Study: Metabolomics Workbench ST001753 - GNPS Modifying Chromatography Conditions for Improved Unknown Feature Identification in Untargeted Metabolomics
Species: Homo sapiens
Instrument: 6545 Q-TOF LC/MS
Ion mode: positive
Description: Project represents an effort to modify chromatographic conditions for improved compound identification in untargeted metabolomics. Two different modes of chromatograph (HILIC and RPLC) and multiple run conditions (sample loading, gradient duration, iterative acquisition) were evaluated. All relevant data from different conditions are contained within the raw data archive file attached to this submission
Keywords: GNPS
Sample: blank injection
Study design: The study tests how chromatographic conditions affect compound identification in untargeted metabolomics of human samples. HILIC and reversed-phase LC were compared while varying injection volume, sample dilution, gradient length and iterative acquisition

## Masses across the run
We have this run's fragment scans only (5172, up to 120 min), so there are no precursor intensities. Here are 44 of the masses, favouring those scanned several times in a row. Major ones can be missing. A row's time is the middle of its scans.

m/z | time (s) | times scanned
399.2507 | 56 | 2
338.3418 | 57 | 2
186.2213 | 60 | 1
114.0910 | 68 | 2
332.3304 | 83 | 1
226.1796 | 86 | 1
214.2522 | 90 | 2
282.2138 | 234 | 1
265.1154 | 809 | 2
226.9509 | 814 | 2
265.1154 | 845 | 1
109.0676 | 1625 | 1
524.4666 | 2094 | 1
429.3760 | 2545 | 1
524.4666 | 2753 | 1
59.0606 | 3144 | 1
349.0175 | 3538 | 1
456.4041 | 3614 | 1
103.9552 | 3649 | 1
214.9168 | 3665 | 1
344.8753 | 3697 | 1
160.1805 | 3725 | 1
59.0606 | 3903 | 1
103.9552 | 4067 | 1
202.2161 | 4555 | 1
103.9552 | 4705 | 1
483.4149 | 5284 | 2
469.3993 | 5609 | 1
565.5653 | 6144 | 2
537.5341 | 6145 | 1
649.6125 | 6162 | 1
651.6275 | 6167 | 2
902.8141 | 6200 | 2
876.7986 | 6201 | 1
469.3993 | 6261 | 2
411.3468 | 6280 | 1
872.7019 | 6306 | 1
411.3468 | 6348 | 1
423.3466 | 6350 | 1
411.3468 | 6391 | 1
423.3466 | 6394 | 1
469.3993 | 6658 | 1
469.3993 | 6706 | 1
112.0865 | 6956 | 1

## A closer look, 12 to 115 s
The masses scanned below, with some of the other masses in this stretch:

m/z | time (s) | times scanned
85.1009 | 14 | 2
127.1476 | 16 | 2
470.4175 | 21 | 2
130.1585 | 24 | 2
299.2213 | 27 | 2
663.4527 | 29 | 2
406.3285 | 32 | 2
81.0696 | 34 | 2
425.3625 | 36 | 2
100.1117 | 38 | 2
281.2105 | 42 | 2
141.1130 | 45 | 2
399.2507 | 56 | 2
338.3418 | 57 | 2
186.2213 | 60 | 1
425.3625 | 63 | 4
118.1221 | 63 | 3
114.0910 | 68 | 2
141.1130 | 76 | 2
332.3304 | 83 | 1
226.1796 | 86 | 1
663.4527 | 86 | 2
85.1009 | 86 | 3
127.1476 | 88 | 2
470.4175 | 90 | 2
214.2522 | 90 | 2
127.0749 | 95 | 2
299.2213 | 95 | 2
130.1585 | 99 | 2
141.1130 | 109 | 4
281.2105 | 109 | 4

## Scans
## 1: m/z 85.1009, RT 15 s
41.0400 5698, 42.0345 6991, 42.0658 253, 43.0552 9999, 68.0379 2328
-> The ion is C6H13+. This ion alone may not settle the call.

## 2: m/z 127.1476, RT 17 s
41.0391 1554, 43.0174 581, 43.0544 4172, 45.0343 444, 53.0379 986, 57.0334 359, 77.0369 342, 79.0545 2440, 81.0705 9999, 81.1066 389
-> The ion is C9H19+. Much of the strong signal is not assigned to this ion.

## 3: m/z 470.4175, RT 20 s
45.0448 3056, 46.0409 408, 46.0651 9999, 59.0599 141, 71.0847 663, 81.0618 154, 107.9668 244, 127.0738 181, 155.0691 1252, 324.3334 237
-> Low-mass fragments fit 71.0847 C5H11+, 46.0651 C2H8N+. Formula: undetermined. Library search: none.

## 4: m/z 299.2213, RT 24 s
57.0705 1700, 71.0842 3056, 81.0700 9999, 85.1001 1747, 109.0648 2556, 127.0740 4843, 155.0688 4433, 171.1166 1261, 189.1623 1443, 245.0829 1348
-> Tentative composition C17H31O4+. This spectrum alone may not be enough to confirm it.

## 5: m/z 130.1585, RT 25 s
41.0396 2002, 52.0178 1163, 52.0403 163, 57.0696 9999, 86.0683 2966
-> The ion is C8H20N+. Class: Organonitrogen compounds.
Assigned peaks: 41.0396: C3H5+; 57.0696: C4H9+ loss of C4H11N

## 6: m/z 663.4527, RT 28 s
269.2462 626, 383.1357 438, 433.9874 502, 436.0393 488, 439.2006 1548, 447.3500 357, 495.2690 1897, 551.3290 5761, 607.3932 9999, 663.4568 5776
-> [M+H]+ of C42H63O4P, probably Tris(2,4-di-tert-butylphenyl)phosphate, CC(C)(C)c1ccc(OP(=O)(Oc2ccc(C(C)(C)C)cc2C(C)(C)C)Oc2ccc(C(C)(C)C)cc2C(C)(C)C)c(C(C)(C)C)c1.
Assigned peaks: 439.2006: C26H32O4P+; 495.2690: C30H40O4P+; 551.3290: C34H48O4P+; 607.3932: C38H56O4P+ loss of C4H8; 663.4568: precursor
Possible structures for C42H63O4P [M+H]+ (probability): Tris(2,4-di-tert-butylphenyl)phosphate, CC(C)(C)c1ccc(OP(=O)(Oc2ccc(C(C)(C)C)cc2C(C)(C)C)Oc2ccc(C(C)(C)C)cc2C(C)(C)C)c(C(C)(C)C)c1 75%; none of these 25%

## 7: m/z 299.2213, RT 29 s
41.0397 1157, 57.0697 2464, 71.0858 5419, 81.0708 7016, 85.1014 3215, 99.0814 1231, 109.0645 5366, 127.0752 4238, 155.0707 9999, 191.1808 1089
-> Ion C17H31O4+, likely [M+H]+ of C17H30O4; structure open.
Assigned peaks: 41.0397: C3H5+; 57.0697: C4H9+; 71.0858: C5H11+; 81.0708: C6H9+; 85.1014: C6H13+; 99.0814: C6H11O+; 109.0645: C7H9O+; 127.0752: C7H11O2+; 155.0707: C8H11O3+; 191.1808: C14H23+
Possible structures for C17H30O4 [M+H]+ (probability): 2-(7-methyloctoxycarbonyl)cyclohexane-1-carboxylic acid, CC(C)CCCCCCOC(=O)C1CCCCC1C(=O)O (in silico) 7%; Mono-isononyl-cyclohexane-1,2-dicarboxylate, CCCCC(C)CCCOC(=O)C1CCCCC1C(=O)O 5%; none of these 88%

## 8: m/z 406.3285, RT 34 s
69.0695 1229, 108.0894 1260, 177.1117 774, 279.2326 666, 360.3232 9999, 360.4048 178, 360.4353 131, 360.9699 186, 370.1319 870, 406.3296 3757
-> Mass differences fit CH2O2 to 360.3232. Low-mass fragments fit 69.0695 C5H9+. Ranked ion formulas (unconfirmed): C20H44N3O5+, score 0.24. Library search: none.

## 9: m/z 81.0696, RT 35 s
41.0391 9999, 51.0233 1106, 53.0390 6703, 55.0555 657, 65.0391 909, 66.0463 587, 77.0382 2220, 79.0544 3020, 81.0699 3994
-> Tentative composition C6H9+.
Assigned peaks: 41.0391: C3H5+ loss of C3H4; 51.0233: C4H3+ loss of C2H6; 53.0390: C4H5+ loss of C2H4; 65.0391: C5H5+ loss of CH4; 81.0699: precursor

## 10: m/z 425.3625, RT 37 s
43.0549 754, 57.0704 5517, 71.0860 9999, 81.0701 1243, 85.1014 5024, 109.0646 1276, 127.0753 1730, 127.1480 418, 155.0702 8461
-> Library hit: DINCH; C26H48O4; [M+H]+; CC(C)CCCCCCOC(=O)C1CCCCC1C(=O)OCCCCCCC(C)C.
Assigned peaks: 57.0704: C4H9+; 71.0860: C5H11+; 81.0701: C6H9+; 85.1014: C6H13+; 109.0646: C7H9O+; 127.0753: C7H11O2+; 127.1480: C9H19+; 155.0702: C8H11O3+

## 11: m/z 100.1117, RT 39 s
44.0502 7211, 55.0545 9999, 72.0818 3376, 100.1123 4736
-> Ion C6H14N+, likely [M+H]+ of C6H13N; structure open.
Assigned peaks: 44.0502: C2H6N+ loss of C4H8; 55.0545: C4H7+ loss of C2H7N; 72.0818: C4H10N+ loss of C2H4; 100.1123: precursor

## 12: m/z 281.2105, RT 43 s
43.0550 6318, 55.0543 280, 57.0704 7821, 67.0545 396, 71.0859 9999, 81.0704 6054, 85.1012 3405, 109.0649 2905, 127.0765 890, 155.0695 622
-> The ion is C17H29O3+.
Assigned peaks: 43.0550: C3H7+; 57.0704: C4H9+; 71.0859: C5H11+; 81.0704: C6H9+; 85.1012: C6H13+; 109.0649: C7H9O+; 127.0765: C7H11O2+; 155.0695: C8H11O3+

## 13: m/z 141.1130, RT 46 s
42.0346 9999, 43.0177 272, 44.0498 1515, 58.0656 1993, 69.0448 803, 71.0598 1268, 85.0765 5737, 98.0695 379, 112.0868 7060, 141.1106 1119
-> Neutral formula C6H12N4 ([M+H]+); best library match Methenamine, SMILES C1N2CN3CN1CN(C2)C3.
Assigned peaks: 42.0346: C2H4N+ loss of C4H9N3; 44.0498: C2H6N+ loss of C4H7N3; 58.0656: C3H8N+ loss of C3H5N3; 69.0448: C3H5N2+ loss of C3H8N2; 71.0598: C3H7N2+ loss of C3H6N2; 85.0765: C4H9N2+ loss of C2H4N2; 112.0868: C5H10N3+ loss of CH3N

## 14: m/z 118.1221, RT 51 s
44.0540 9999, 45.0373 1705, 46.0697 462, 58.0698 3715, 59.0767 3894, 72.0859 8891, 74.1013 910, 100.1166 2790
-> The ion is C6H16NO+. Much of the strong signal is not assigned to this ion.

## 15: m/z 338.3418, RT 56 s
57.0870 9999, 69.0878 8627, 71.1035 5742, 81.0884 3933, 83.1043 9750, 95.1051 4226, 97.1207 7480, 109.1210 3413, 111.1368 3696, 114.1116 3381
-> The ion is C22H44NO+. This scan alone may not settle the call. Much of the strong signal is not assigned to this ion.

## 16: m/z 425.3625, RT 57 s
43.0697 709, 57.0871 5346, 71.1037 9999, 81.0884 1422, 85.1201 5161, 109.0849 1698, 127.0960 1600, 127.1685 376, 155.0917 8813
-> The ion is C26H49O4+. This scan alone may not settle the call. Much of the strong signal is not assigned to this ion.

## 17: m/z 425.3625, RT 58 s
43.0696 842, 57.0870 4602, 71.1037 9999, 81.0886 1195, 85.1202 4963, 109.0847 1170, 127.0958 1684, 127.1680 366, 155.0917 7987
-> The ion is C26H49O4+. This scan alone may not settle the call. Much of the strong signal is not assigned to this ion.

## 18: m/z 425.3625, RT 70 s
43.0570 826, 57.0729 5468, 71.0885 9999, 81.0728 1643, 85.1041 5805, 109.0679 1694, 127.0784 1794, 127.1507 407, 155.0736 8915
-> Tentative composition C26H49O4+. This spectrum alone may not be enough to confirm it. Much of the strong signal is not assigned to this ion.

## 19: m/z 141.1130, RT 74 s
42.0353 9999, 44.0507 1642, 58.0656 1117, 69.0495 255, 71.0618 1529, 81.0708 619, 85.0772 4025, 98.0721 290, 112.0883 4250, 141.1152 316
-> Tentative composition C6H13N4+. This ion alone may not settle the call.

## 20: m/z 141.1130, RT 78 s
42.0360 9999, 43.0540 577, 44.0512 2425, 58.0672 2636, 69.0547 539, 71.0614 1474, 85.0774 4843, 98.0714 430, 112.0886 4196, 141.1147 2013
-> Tentative composition C6H13N4+. This ion alone may not settle the call. Much of the strong signal is not assigned to this ion.

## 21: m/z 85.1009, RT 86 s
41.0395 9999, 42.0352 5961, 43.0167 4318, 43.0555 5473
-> Tentative composition C6H13+. This spectrum alone may not be enough to confirm it.

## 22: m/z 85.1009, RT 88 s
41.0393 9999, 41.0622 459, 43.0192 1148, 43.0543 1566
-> The ion is C6H13+.
Assigned peaks: 41.0393: C3H5+ loss of C3H8; 43.0543: C3H7+ loss of C3H6
Possible structures for C6H12 [M+H]+ (probability): 4-Methyl-1-pentene, C=CCC(C)C 15%; none of these 85%

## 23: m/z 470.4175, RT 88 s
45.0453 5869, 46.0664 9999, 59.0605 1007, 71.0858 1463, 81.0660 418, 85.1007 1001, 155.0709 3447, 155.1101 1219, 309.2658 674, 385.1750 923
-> Low-mass fragments fit 155.0709 C8H11O3+, 85.1007 C6H13+, 71.0858 C5H11+, 59.0605 C2H7N2+. Formula: undetermined. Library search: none.

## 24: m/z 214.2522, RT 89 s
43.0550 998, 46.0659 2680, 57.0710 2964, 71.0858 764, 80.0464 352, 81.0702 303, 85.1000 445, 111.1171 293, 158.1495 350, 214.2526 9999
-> [M+H]+ of C14H31N: N,N-Dimethyldodecylamine, CCCCCCCCCCCCN(C)C, or an isomer much like it.
Assigned peaks: 43.0550: C3H7+; 46.0659: C2H8N+; 57.0710: C4H9+; 71.0858: C5H11+; 111.1171: C8H15+; 214.2526: precursor

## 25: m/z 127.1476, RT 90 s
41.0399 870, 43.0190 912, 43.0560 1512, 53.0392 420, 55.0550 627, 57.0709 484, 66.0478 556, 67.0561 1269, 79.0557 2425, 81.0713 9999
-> Tentative composition C9H19+. This spectrum alone may not be enough to confirm it. Much of the strong signal is not assigned to this ion.

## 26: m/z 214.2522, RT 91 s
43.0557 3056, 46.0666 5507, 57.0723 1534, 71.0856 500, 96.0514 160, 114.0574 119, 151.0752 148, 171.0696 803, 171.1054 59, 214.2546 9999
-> The ion is C14H32N+. This scan alone may not settle the call.

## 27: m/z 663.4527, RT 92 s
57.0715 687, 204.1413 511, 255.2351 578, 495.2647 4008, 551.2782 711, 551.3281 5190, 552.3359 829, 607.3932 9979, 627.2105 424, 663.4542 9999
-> [M+H]+ of C42H63O4P, probably Tris(2,4-di-tert-butylphenyl)phosphate, CC(C)(C)c1ccc(OP(=O)(Oc2ccc(C(C)(C)C)cc2C(C)(C)C)Oc2ccc(C(C)(C)C)cc2C(C)(C)C)c(C(C)(C)C)c1. Class: Organic phosphoric acids and derivatives.
Assigned peaks: 495.2647: C30H40O4P+; 551.3281: C34H48O4P+; 607.3932: C38H56O4P+ loss of C4H8; 663.4542: precursor
Possible structures for C42H63O4P [M+H]+ (probability): Tris(2,4-di-tert-butylphenyl)phosphate, CC(C)(C)c1ccc(OP(=O)(Oc2ccc(C(C)(C)C)cc2C(C)(C)C)Oc2ccc(C(C)(C)C)cc2C(C)(C)C)c(C(C)(C)C)c1 75%; none of these 25%

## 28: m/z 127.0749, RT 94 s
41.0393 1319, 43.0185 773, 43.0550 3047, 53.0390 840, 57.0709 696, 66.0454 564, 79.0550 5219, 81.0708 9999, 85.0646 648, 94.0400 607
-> The ion is C7H11O2+.
Assigned peaks: 41.0393: C3H5+ loss of C4H6O2; 43.0185: C2H3O+ loss of C5H8O; 43.0550: C3H7+ loss of C4H4O2; 53.0390: C4H5+ loss of C3H6O2; 57.0709: C4H9+ loss of C3H2O2; 79.0550: C6H7+ loss of CH4O2; 81.0708: C6H9+ loss of CH2O2; 85.0646: C5H9O+ loss of C2H2O

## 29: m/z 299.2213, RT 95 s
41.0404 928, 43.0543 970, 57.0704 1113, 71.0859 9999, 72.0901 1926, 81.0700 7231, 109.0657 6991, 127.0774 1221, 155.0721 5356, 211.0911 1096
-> Tentative composition C17H31O4+. This ion alone may not settle the call.
Assigned peaks: 43.0543: C3H7+; 57.0704: C4H9+; 71.0859: C5H11+; 81.0700: C6H9+; 109.0657: C7H9O+

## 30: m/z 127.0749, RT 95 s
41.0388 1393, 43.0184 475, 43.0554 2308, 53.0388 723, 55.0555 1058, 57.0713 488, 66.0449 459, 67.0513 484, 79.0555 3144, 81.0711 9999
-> Tentative composition C7H11O2+. This spectrum alone may not be enough to confirm it.

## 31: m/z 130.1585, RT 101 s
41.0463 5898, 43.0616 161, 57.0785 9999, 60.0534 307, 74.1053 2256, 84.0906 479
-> Tentative composition C8H20N+. Much of the strong signal is not assigned to this ion.

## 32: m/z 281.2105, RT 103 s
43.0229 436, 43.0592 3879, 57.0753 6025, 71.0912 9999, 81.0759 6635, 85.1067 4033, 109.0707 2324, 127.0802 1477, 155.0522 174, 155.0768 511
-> The ion is C17H29O3+. This scan alone may not settle the call. Much of the strong signal is not assigned to this ion.

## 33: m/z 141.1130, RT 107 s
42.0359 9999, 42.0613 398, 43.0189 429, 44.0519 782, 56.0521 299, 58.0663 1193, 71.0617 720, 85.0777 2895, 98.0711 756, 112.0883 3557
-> Tentative composition C6H13N4+. This scan alone may not settle the call. Much of the strong signal is not assigned to this ion.

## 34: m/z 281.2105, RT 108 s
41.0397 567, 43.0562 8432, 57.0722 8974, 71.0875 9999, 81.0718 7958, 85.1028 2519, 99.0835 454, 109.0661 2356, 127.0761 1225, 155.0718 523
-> Low-mass fragments fit 127.0761 C7H11O2+, 41.0397 C3H5+. Formula: undetermined. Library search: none.

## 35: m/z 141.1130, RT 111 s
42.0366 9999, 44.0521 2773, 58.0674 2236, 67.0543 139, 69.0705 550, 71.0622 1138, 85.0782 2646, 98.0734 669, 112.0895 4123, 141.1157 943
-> The ion is C6H13N4+. This scan alone may not settle the call. Much of the strong signal is not assigned to this ion.

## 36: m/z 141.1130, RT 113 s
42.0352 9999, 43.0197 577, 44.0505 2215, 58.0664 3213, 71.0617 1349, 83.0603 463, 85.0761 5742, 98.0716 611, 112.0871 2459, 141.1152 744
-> The ion is C6H13N4+. This scan alone may not settle the call.

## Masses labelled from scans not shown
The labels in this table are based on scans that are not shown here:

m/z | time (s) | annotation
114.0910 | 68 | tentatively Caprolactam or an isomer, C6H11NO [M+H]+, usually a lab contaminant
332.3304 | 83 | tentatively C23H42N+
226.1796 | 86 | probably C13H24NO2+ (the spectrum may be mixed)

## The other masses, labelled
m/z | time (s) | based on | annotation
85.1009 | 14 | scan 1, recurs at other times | probably C6H13+ (perhaps background, or a peak's tail)
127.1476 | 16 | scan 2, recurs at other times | probably C9H19+ (the spectrum may be mixed) (perhaps background, or a peak's tail)
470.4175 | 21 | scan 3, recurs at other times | unknown (perhaps background, or a peak's tail)
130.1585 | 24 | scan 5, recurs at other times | C8H20N+ (perhaps background, or a peak's tail)
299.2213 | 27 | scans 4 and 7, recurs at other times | probably C17H30O4 [M+H]+ (perhaps background, or a peak's tail)
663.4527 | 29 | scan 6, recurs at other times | likely Tris(2,4-di-tert-butylphenyl)phosphate, C42H63O4P [M+H]+, usually a lab contaminant (perhaps background, or a peak's tail)
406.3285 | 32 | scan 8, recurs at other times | unknown (perhaps background, or a peak's tail)
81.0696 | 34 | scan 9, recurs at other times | tentatively C6H9+ (perhaps background, or a peak's tail)
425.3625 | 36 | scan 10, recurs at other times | putatively DINCH, C26H48O4 [M+H]+, usually a lab contaminant (perhaps background, or a peak's tail)
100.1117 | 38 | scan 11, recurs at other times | probably C6H13N [M+H]+ (perhaps background, or a peak's tail)
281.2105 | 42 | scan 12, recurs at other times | C17H29O3+ (perhaps background, or a peak's tail)
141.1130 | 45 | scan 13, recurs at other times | putatively Methenamine, C6H12N4 [M+H]+, usually a lab contaminant (perhaps background, or a peak's tail)
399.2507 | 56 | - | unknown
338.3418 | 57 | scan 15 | probably C22H44NO+ (the spectrum may be mixed)
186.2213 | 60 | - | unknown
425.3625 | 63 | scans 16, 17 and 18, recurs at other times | probably C26H49O4+ (the spectrum may be mixed) (perhaps background, or a peak's tail)
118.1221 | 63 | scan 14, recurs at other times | probably C6H16NO+ (the spectrum may be mixed) (perhaps background, or a peak's tail)
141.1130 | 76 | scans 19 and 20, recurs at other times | tentatively C6H13N4+ (perhaps background, or a peak's tail)
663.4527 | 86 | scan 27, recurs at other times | likely Tris(2,4-di-tert-butylphenyl)phosphate, C42H63O4P [M+H]+, usually a lab contaminant (perhaps background, or a peak's tail)
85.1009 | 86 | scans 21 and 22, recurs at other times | tentatively C6H13+ (perhaps background, or a peak's tail)
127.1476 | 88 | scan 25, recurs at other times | tentatively C9H19+ (the spectrum may be mixed) (perhaps background, or a peak's tail)
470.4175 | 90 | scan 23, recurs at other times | unknown (perhaps background, or a peak's tail)
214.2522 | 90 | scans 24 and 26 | N,N-Dimethyldodecylamine or an isomer, C14H31N [M+H]+, usually a lab contaminant
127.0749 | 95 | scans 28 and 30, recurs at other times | C7H11O2+ (perhaps background, or a peak's tail)
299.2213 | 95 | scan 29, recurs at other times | tentatively C17H31O4+ (perhaps background, or a peak's tail)
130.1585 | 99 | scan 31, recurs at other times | tentatively C8H20N+ (the spectrum may be mixed) (perhaps background, or a peak's tail)
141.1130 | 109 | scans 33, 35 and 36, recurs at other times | tentatively C6H13N4+ (the spectrum may be mixed) (perhaps background, or a peak's tail)
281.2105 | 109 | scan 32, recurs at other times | probably C17H29O3+ (the spectrum may be mixed) (perhaps background, or a peak's tail)